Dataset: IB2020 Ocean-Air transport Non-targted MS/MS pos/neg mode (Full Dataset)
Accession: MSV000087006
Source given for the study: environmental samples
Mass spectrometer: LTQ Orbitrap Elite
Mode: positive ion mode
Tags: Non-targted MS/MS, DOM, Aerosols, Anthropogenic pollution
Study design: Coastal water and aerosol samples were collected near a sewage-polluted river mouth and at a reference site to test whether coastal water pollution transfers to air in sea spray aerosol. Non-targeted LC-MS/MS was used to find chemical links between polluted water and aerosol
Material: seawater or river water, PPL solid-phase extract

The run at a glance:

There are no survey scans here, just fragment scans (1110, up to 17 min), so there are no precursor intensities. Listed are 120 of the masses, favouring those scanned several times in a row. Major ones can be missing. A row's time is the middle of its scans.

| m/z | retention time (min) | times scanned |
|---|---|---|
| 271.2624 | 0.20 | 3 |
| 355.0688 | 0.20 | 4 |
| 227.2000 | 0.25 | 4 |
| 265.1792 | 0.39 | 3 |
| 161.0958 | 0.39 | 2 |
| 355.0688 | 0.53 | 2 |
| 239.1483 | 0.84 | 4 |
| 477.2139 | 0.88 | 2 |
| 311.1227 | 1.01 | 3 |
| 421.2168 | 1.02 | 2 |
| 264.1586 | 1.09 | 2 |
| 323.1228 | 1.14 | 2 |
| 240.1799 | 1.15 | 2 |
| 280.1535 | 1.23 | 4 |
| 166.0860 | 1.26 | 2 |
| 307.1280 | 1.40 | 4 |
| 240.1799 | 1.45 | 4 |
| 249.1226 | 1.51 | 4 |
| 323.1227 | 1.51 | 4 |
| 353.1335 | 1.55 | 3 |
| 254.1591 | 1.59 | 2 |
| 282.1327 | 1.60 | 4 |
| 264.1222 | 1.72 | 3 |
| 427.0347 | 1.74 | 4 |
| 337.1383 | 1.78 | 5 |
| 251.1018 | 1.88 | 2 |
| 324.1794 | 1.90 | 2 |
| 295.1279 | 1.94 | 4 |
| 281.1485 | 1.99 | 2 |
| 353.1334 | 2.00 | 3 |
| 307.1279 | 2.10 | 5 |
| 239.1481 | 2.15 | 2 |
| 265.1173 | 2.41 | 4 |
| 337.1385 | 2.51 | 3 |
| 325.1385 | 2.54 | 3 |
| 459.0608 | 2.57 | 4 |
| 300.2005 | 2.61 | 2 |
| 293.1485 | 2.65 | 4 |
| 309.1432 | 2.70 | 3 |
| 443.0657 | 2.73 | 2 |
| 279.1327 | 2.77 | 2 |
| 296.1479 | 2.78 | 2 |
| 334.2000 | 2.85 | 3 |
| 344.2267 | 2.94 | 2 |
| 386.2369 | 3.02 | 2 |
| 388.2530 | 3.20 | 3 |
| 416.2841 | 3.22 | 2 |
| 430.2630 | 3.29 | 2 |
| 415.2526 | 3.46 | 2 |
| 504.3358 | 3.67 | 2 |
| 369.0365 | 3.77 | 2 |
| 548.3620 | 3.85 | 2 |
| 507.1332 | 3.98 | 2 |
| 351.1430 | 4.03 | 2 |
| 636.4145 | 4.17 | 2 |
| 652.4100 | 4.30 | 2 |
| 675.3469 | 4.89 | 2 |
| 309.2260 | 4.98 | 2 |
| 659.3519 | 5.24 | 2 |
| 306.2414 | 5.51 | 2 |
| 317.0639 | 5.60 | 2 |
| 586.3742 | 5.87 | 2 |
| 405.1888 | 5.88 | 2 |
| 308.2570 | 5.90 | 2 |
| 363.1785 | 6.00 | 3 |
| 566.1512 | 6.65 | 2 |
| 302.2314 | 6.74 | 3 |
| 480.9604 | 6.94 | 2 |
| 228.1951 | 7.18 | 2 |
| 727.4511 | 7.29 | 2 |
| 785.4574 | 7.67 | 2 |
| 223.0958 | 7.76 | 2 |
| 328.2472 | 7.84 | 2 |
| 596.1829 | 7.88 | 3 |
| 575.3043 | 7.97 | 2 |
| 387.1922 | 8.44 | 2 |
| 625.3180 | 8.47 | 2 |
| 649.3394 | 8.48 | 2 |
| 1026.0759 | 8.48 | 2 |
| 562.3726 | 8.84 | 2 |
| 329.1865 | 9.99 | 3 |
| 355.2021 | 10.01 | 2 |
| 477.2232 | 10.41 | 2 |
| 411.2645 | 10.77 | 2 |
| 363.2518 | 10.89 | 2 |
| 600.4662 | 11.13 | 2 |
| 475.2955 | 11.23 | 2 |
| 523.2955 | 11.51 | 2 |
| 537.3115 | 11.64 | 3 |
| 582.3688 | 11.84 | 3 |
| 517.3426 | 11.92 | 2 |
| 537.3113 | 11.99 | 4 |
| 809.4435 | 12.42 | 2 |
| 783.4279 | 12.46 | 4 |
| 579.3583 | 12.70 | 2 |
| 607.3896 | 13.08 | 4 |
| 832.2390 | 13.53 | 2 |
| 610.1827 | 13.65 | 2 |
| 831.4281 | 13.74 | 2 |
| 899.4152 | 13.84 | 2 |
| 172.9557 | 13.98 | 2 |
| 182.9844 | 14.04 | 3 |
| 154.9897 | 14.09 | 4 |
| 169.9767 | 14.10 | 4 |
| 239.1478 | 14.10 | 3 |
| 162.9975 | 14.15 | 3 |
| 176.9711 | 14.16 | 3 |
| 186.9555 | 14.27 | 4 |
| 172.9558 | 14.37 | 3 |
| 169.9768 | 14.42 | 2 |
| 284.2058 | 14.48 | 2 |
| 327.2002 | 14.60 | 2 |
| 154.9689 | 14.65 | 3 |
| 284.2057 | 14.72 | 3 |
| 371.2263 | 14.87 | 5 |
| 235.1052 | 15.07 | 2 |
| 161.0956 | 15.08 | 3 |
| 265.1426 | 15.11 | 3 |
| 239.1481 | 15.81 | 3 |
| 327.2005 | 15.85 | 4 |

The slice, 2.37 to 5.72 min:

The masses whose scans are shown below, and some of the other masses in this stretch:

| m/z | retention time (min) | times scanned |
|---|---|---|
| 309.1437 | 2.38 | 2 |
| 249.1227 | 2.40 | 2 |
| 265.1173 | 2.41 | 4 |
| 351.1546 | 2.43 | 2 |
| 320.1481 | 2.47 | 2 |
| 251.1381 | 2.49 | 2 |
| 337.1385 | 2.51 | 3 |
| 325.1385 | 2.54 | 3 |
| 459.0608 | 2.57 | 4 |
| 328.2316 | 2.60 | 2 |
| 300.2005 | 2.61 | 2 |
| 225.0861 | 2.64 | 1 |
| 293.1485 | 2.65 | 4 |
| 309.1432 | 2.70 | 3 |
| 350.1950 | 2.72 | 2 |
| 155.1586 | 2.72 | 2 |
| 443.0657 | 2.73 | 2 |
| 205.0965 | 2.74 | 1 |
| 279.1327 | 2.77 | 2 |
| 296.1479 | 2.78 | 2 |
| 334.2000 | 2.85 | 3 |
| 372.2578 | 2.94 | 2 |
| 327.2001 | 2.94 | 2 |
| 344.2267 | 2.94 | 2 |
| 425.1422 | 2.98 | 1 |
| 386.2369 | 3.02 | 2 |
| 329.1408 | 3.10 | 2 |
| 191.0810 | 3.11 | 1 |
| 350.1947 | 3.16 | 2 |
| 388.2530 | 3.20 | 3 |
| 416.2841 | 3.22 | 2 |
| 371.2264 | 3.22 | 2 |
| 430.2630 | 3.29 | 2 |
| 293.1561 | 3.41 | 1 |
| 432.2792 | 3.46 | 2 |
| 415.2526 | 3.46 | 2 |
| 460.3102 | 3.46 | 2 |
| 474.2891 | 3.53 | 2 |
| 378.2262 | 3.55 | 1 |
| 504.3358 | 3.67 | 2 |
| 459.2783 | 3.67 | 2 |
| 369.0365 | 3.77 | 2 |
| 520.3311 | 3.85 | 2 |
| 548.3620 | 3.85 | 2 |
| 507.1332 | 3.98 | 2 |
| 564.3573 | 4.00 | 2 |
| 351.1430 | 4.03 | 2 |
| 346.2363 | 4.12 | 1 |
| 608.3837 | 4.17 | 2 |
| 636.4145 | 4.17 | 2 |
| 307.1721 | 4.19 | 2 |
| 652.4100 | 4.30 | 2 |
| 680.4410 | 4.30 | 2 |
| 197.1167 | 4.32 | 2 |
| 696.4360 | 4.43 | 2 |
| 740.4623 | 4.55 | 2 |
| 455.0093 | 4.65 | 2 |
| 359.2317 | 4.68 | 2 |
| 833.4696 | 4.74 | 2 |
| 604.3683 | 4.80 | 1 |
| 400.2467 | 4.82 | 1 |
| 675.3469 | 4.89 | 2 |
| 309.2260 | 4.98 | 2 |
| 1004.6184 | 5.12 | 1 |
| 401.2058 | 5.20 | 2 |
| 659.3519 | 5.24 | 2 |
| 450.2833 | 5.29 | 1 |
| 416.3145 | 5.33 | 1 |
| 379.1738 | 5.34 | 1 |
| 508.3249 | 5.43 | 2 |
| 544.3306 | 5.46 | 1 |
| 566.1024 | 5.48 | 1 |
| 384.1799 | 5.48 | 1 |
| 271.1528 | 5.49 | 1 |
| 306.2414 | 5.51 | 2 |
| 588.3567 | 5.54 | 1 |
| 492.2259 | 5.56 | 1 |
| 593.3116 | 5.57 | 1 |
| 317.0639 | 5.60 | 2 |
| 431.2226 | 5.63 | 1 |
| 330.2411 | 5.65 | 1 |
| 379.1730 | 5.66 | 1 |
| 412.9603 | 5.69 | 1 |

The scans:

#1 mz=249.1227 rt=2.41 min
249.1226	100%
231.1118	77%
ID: Likely formula C13H16N2O3 ([M+H]+, ion C13H17N2O3+).
Peak assignments:
249.1226: C13H17N2O3+ (precursor)
231.1118: C13H15N2O2+
Chance of each structure for C13H16N2O3 [M+H]+:
3,3-diethyl-2-oxo-1,4-dihydroquinoxaline-5-carboxylic acid, CCC1(CC)Nc2c(cccc2C(=O)O)NC1=O: 0.10
COc1ccc(C(O)c2nccn2C)cc1OC: 0.04
other: 0.86

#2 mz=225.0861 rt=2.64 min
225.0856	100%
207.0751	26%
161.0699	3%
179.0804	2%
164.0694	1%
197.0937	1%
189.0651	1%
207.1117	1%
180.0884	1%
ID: Likely formula C10H12N2O4 ([M+H]+, ion C10H13N2O4+).
Peak assignments:
225.0856: C10H13N2O4+ (precursor)
207.0751: C10H11N2O3+
189.0651: C10H9N2O2+
179.0804: C9H11N2O2+
164.0694: C9H10NO2+
161.0699: C9H9N2O+

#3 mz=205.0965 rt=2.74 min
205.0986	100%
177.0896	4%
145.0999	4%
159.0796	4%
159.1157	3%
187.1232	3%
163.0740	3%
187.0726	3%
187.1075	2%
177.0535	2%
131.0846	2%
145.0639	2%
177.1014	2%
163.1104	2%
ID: Precursor loses CO to 177.1014. Ranked ion formulas (unconfirmed): C11H13N2O2+, score 0.86. Top candidate: [M+H]+ of C11H12N2O2. Under C11H13N2O2+: peaks explained: 177.1014 C10H13N2O+, 163.0740 C10H11O2+, 145.0639 C10H9O+, 131.0846 C10H11+.

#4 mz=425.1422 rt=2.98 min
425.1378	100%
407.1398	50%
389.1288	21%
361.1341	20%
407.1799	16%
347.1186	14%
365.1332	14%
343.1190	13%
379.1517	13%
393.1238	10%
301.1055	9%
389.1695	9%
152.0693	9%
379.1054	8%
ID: By mass alone: 152.0693 C8H10NO2+.

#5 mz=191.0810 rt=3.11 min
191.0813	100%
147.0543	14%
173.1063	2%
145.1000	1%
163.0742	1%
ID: Ion formula C10H11N2O2+; adduct and structure open.
Peak assignments:
191.0813: C10H11N2O2+ (precursor)
147.0543: C8H7N2O+
Chance of each structure for C10H10N2O2 [M+H]+:
3-(2-Hydroxyethyl)quinazolin-4(3H)-one, O=c1c2ccccc2ncn1CCO: 0.22
other: 0.78

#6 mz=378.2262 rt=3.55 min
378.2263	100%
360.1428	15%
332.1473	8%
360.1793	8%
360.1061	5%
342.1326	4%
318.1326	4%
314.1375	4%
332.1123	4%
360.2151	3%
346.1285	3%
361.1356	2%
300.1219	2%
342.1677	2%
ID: Precursor loses H2O to 360.2151.

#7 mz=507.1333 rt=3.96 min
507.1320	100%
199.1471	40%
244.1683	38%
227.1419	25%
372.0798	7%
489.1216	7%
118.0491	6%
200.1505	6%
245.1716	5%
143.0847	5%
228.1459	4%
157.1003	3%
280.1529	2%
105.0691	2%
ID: Precursor loses H2O to 489.1216. By mass alone: 157.1003 C12H13+, 143.0847 C11H11+, 118.0491 C4H8NO3+.

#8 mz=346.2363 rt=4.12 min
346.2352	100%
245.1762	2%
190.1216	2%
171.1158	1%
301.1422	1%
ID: Ion formula C21H32NO3+; adduct and structure open.
Peak assignments:
346.2352: C21H32NO3+ (precursor)
245.1762: C16H23NO+•
190.1216: C12H16NO+
171.1158: C13H15+

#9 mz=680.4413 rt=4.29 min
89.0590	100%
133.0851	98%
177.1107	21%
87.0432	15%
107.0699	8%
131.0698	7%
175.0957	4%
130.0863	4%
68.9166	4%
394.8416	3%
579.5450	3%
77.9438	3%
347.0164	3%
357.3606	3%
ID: Likely formula C30H62O15 ([M+NH4]+, ion C30H66NO15+). Class: Organooxygen compounds.
Peak assignments:
177.1107: C8H17O4+
175.0957: C8H15O4+
133.0851: C6H13O3+
131.0698: C6H11O3+
107.0699: C4H11O3+
89.0590: C4H9O2+
87.0432: C4H7O2+
Chance of each structure for C30H62O15 [M+NH4]+:
CCOCCOCCOCCOCCOCCOCCOCCOCCOCCOCCOCCOCCOCCOCCO: 0.43
OCCOCCOCCOCCOCCOCCOCCCCOCCOCCOCCOCCOCCOCCOCCO: 0.17
other: 0.40

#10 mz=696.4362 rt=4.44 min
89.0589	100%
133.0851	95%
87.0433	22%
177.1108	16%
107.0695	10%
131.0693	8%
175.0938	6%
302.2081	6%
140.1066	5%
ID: [M+NH4]+ of C30H62O16, probably HO-PEG15-OH, OCCOCCOCCOCCOCCOCCOCCOCCOCCOCCOCCOCCOCCOCCOCCO. Class: Organooxygen compounds.
Peak assignments:
177.1108: C8H17O4+ from *CCOCCOCCOCCO
133.0851: C6H13O3+ from *CCOCCOCCO
131.0693: C6H11O3+
107.0695: C4H11O3+ from *OCCOCCO
89.0589: C4H9O2+ from *CCOCCO
87.0433: C4H7O2+
Chance of each structure for C30H62O16 [M+NH4]+:
HO-PEG15-OH, OCCOCCOCCOCCOCCOCCOCCOCCOCCOCCOCCOCCOCCOCCOCCO: 0.89
other: 0.11

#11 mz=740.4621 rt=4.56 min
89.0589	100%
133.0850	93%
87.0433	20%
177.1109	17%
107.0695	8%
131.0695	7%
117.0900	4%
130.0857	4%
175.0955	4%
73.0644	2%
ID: [M+NH4]+ of C32H66O17, probably HO-PEG16-OH, OCCOCCOCCOCCOCCOCCOCCOCCOCCOCCOCCOCCOCCOCCOCCOCCO. Class: Organooxygen compounds.
Peak assignments:
177.1109: C8H17O4+ from *CCOCCOCCOCCO
133.0850: C6H13O3+ from *CCOCCOCCO
131.0695: C6H11O3+
117.0900: C6H13O2+
107.0695: C4H11O3+ from *OCCOCCO
89.0589: C4H9O2+ from *CCOCCO
87.0433: C4H7O2+
Chance of each structure for C32H66O17 [M+NH4]+:
HO-PEG16-OH, OCCOCCOCCOCCOCCOCCOCCOCCOCCOCCOCCOCCOCCOCCOCCOCCO: 0.84
other: 0.16

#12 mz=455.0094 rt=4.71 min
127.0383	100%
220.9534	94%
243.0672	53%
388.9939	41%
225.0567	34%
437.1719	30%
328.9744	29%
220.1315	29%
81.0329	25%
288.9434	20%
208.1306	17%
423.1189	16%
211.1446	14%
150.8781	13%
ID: By mass alone: 127.0383 C6H7O3+, 81.0329 C5H5O+.

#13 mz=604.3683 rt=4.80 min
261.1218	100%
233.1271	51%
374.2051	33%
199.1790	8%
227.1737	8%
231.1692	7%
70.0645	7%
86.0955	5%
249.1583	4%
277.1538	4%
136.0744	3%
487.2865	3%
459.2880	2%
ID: [M+H]+ of C31H49N5O7; a weak lead is CCC(C)C(NC(=O)C(N)Cc1ccc(O)cc1)C(=O)NC(C(=O)N1CCCC1C(=O)NC(CC(C)C)C(=O)O)C(C)C or something close to it. Class: Polypeptides.
Peak assignments:
374.2051: C20H28N3O4+
261.1218: C14H17N2O3+
249.1583: C14H21N2O2+
233.1271: C13H17N2O2+
231.1692: C11H23N2O3+
227.1737: C12H23N2O2+
199.1790: C11H23N2O+
86.0955: C5H12N+
70.0645: C4H8N+

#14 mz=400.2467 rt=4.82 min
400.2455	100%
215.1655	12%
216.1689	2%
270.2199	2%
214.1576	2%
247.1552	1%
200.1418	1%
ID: Formula only (level 4): C24H33NO4, [M+H]+.
Peak assignments:
400.2455: C24H34NO4+ (precursor)
270.2199: C19H28N+
215.1655: C15H21N+•
214.1576: C15H20N+
200.1418: C14H18N+

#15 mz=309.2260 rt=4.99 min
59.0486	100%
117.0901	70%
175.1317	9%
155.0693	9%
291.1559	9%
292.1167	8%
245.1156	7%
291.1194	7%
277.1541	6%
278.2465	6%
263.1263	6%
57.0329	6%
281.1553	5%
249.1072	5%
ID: [M+H]+ of C15H32O6; probably PPG (5), CC(O)COC(C)COC(C)COC(C)COC(C)CO or a near isomer. A better scan would help confirm this.
Peak assignments:
175.1317: C9H19O3+
155.0693: C8H11O3+
117.0901: C6H13O2+
59.0486: C3H7O+
57.0329: C3H5O+
Chance of each structure for C15H32O6 [M+H]+:
PPG (5), CC(O)COC(C)COC(C)COC(C)COC(C)CO: 0.38
CC(O)COC(C)COCC(C)OCC(C)OCC(C)O: 0.08
other: 0.54

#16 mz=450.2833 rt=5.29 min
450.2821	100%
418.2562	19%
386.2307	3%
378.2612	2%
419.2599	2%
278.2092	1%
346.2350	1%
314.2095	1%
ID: Ion formula C25H40NO6+; adduct and structure open. Class: Prenol lipids.
Peak assignments:
450.2821: C25H40NO6+ (precursor)
418.2562: C24H36NO5+
386.2307: C23H32NO4+
378.2612: C22H36NO4+
346.2350: C21H32NO3+
278.2092: C17H28NO2+
Chance of each structure:
CCN1CC2(COC)CCC(OC)C34C5CC6C(OC)CC(C(O)C(=O)C23)(C5C6OC)C14 as [M+H]+: 0.05
browniine, CCN1CC2(COC)CCC(OC)C34C5CC6C(OC)CC(O)(C5C6O)C(O)(C(OC)C23)C14 as [M+H-H2O]+: 0.04
Delpheline, CCN1CC2(C)CCC(OC)C34C5CC6C(OC)CC7(OCOC7(C(O)C23)C14)C5C6OC as [M+H]+: 0.04
other: 0.87

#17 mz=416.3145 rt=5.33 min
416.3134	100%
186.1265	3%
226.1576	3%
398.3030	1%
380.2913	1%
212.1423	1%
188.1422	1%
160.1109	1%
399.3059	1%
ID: Ion formula C26H42NO3+; adduct and structure open.
Peak assignments:
416.3134: C26H42NO3+ (precursor)
398.3030: C26H40NO2+
380.2913: C26H38NO+
226.1576: C16H20N+
212.1423: C15H18N+
188.1422: C13H18N+
186.1265: C13H16N+
160.1109: C11H14N+

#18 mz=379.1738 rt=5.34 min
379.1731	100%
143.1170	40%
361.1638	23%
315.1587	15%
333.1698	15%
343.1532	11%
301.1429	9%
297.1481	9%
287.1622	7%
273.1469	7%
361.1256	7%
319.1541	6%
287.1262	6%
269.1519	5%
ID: Ion formula C20H27O7+; adduct and structure open. A better scan would help confirm this.

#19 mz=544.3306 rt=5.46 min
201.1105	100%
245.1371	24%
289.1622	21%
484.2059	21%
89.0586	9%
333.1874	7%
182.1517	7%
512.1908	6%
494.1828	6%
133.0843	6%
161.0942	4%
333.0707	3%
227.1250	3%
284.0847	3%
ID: [M+NH4]+ of C24H46O12; best candidate, uncertain: O=C(CCCCCCC(=O)OCCOCCOCCOCCO)OCCOCCOCCOCCO.
Peak assignments:
289.1622: C14H25O6+
245.1371: C12H21O5+
201.1105: C10H17O4+
182.1517: C11H20NO+
133.0843: C6H13O3+
89.0586: C4H9O2+
Chance of each structure for C24H46O12 [M+NH4]+:
O=C(CCCCCCC(=O)OCCOCCOCCOCCO)OCCOCCOCCOCCO: 0.57
other: 0.43

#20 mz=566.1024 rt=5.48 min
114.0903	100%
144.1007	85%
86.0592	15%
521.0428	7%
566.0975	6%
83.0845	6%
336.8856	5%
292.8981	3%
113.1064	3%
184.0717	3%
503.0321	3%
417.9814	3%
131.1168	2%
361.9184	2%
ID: By mass alone: 144.1007 C7H14NO2+, 114.0903 C6H12NO+, 86.0592 C4H8NO+, 83.0845 C6H11+.

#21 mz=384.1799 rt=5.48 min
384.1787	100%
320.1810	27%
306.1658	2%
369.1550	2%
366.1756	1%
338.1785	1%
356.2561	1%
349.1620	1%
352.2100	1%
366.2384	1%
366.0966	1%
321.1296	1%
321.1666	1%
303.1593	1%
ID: Tentative composition C17H31NNaO5S+. This ion alone may not settle the call.
Peak assignments:
384.1787: C17H31NNaO5S+ (precursor)
320.1810: C16H27NNaO4+
306.1658: C15H25NNaO4+

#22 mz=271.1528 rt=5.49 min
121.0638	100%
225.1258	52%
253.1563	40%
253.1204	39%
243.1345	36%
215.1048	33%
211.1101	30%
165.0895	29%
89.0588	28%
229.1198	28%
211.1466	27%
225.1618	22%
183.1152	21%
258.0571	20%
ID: Likely formula C14H22O5 ([M+H]+, ion C14H23O5+).

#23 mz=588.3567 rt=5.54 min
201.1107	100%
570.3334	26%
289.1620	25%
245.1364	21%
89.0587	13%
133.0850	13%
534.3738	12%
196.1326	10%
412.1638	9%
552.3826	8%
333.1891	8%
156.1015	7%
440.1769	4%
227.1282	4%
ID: By mass alone: 133.0850 C6H13O3+, 89.0587 C4H9O2+.

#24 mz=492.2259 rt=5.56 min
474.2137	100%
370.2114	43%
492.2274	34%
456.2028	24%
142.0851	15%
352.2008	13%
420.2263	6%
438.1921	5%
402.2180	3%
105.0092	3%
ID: Precursor loses H2O to 474.2137, 2 H2O to 456.2028. By mass alone: 142.0851 C7H12NO2+. Ranked ion formulas (unconfirmed): C28H36ClNNaO3+, score 0.10.

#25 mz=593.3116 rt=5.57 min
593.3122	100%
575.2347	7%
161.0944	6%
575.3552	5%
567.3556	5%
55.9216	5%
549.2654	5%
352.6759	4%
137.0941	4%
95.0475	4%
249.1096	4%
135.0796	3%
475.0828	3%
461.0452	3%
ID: Tentative composition C35H46ClN2O4+. A better scan would help confirm this.

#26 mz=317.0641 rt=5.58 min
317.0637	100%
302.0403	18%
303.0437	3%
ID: Ion formula C16H13O7+; adduct and structure open. Class: Flavonoids.
Peak assignments:
317.0637: C16H13O7+ (precursor)
302.0403: C15H10O7+•

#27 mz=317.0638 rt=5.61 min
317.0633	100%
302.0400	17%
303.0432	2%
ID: Ion formula C16H13O7+; adduct and structure open. Class: Flavonoids.
Peak assignments:
317.0633: C16H13O7+ (precursor)
302.0400: C15H10O7+•

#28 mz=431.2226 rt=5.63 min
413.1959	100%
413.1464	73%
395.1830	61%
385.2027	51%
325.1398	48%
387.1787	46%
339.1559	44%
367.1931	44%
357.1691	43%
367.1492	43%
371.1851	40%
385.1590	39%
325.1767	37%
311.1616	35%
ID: Tentative composition C19H36NaO9+. This ion alone may not settle the call.

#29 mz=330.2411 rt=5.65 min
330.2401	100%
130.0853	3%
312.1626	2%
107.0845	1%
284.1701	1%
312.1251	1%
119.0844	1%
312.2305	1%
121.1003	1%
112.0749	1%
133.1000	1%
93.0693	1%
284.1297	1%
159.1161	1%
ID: Tentative composition C21H32NO2+.
Peak assignments:
330.2401: C21H32NO2+ (precursor)
312.2305: C21H30NO+
159.1161: C12H15+
133.1000: C10H13+
130.0853: C6H12NO2+
121.1003: C9H13+
119.0844: C9H11+
112.0749: C6H10NO+
107.0845: C8H11+
93.0693: C7H9+

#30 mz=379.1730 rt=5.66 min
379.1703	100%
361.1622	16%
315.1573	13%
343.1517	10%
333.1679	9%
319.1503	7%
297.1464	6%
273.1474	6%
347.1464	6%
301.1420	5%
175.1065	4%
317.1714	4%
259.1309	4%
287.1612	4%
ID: Likely formula C20H26O7 ([M+H]+, ion C20H27O7+).
Peak assignments:
379.1703: C20H27O7+ (precursor)
361.1622: C20H25O6+
347.1464: C19H23O6+
343.1517: C20H23O5+
333.1679: C19H25O5+
317.1714: C19H25O4+
315.1573: C19H23O4+
301.1420: C18H21O4+
297.1464: C19H21O3+
287.1612: C18H23O3+
273.1474: C17H21O3+
259.1309: C16H19O3+

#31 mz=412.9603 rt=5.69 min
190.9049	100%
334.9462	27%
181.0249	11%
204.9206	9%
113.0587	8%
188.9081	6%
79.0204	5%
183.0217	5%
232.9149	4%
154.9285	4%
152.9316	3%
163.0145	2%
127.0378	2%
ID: Reads as inorganic or metal-containing ion.

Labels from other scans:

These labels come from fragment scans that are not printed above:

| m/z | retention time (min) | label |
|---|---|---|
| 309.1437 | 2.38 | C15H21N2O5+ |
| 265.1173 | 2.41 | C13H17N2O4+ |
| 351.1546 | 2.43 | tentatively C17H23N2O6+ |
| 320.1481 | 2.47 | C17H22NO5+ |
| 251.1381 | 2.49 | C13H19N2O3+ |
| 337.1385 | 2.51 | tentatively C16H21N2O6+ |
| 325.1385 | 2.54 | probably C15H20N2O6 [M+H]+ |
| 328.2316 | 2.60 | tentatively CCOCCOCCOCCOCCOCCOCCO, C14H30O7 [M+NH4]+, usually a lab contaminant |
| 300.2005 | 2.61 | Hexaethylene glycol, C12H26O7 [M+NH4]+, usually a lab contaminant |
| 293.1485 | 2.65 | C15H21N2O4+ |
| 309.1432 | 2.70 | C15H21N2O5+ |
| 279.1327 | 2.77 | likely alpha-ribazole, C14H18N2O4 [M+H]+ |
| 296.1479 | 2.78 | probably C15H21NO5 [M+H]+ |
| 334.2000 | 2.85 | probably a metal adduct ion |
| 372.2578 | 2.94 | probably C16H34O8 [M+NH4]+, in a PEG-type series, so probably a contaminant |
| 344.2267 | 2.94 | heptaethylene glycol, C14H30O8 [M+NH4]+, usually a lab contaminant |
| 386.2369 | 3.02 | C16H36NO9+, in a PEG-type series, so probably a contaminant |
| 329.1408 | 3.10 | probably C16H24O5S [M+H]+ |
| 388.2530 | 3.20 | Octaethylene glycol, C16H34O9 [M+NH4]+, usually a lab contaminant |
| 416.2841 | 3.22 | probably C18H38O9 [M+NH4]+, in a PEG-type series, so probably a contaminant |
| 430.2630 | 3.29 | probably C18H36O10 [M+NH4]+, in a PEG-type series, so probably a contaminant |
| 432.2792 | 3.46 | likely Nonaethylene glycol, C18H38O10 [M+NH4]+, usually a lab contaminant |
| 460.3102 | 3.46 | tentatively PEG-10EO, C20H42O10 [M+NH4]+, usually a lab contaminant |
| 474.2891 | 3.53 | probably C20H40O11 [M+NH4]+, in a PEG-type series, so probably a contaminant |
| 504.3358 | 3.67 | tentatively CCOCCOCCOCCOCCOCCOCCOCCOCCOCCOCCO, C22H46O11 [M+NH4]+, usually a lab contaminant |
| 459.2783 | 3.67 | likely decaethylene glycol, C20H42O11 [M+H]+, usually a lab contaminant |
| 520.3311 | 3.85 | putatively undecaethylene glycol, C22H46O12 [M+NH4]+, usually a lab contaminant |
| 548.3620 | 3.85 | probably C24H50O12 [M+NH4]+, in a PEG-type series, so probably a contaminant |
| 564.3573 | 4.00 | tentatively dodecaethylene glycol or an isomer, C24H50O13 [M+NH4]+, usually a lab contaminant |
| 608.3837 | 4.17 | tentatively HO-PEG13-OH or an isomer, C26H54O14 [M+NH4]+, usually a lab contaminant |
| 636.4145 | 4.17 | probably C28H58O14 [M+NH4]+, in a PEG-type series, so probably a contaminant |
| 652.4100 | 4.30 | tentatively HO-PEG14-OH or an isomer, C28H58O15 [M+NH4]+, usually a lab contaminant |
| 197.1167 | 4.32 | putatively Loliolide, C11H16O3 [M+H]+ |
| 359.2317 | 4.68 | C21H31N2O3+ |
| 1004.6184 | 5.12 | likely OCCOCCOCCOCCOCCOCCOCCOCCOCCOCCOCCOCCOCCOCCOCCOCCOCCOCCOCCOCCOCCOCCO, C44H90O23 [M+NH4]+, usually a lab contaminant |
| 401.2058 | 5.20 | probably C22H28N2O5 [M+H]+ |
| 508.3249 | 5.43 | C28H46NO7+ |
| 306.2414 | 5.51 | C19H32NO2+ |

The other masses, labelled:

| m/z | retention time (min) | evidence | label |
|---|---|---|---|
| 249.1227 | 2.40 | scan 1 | probably C13H16N2O3 [M+H]+ |
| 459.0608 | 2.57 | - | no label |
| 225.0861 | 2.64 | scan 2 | probably C10H12N2O4 [M+H]+ |
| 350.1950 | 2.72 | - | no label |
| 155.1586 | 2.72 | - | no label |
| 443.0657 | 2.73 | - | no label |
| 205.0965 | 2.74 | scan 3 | no label |
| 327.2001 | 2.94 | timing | probably [M+H]+ of the molecule that gives 344.2267 (heptaethylene glycol), usually a lab contaminant |
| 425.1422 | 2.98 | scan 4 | no label |
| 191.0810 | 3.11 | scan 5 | C10H11N2O2+ |
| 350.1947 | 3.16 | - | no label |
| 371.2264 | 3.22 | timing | probably [M+H]+ of the molecule that gives 388.2530 (Octaethylene glycol), usually a lab contaminant |
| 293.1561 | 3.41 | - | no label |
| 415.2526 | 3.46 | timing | probably [M+H]+ of the molecule that gives 432.2792 (likely Nonaethylene glycol), usually a lab contaminant |
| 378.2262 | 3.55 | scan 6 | no label |
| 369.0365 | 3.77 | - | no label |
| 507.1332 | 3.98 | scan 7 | no label |
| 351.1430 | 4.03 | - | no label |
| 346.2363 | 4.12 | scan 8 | C21H32NO3+ |
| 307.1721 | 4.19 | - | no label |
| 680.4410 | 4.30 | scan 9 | probably C30H62O15 [M+NH4]+, in a PEG-type series, so probably a contaminant |
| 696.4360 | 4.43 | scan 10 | likely HO-PEG15-OH, C30H62O16 [M+NH4]+, usually a lab contaminant |
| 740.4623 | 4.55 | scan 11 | likely HO-PEG16-OH, C32H66O17 [M+NH4]+, usually a lab contaminant |
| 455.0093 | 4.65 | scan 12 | no label |
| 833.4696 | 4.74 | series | likely a PEG-type polymer or detergent, in a series 44.026 Da apart in neutral mass |
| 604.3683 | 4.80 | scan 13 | tentatively CCC(C)C(NC(=O)C(N)Cc1ccc(O)cc1)C(=O)NC(C(=O)N1CCCC1C(=O)NC(CC(C)C)C(=O)O)C(C)C or an isomer, C31H49N5O7 [M+H]+ |
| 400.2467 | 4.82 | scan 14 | probably C24H33NO4 [M+H]+ |
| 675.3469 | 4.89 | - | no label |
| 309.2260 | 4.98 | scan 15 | likely PPG (5) or an isomer, C15H32O6 [M+H]+, usually a lab contaminant |
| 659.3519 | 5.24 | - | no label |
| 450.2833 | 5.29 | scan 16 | C25H40NO6+ |
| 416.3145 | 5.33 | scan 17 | C26H42NO3+ |
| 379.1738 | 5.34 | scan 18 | probably C20H27O7+ |
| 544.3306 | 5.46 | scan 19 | tentatively O=C(CCCCCCC(=O)OCCOCCOCCOCCO)OCCOCCOCCOCCO, C24H46O12 [M+NH4]+, usually a lab contaminant |
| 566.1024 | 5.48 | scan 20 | no label |
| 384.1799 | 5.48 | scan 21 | tentatively C17H31NNaO5S+ |
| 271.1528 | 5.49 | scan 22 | probably C14H22O5 [M+H]+ |
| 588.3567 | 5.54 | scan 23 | no label |
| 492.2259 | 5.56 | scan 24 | no label |
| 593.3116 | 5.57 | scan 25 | tentatively C35H46ClN2O4+ |
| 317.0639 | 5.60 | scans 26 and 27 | C16H13O7+ |
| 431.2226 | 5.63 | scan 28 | tentatively C19H36NaO9+ |
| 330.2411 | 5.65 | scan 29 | tentatively C21H32NO2+ |
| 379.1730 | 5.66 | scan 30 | probably C20H26O7 [M+H]+ |
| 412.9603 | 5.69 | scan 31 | probably an inorganic or metal-containing ion |

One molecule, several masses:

- At 2.94 min, 2 masses probably come from one molecule, heptaethylene glycol (C14H30O8), usually a lab contaminant: 344.2267 [M+NH4]+ and 327.2001 [M+H]+.
- At 3.20 min, 2 masses probably come from one molecule, Octaethylene glycol (C16H34O9), usually a lab contaminant: 388.2530 [M+NH4]+ and 371.2264 [M+H]+.
- At 3.46 min, 2 masses probably come from one molecule, likely Nonaethylene glycol (C18H38O10), usually a lab contaminant: 432.2792 [M+NH4]+ and 415.2526 [M+H]+.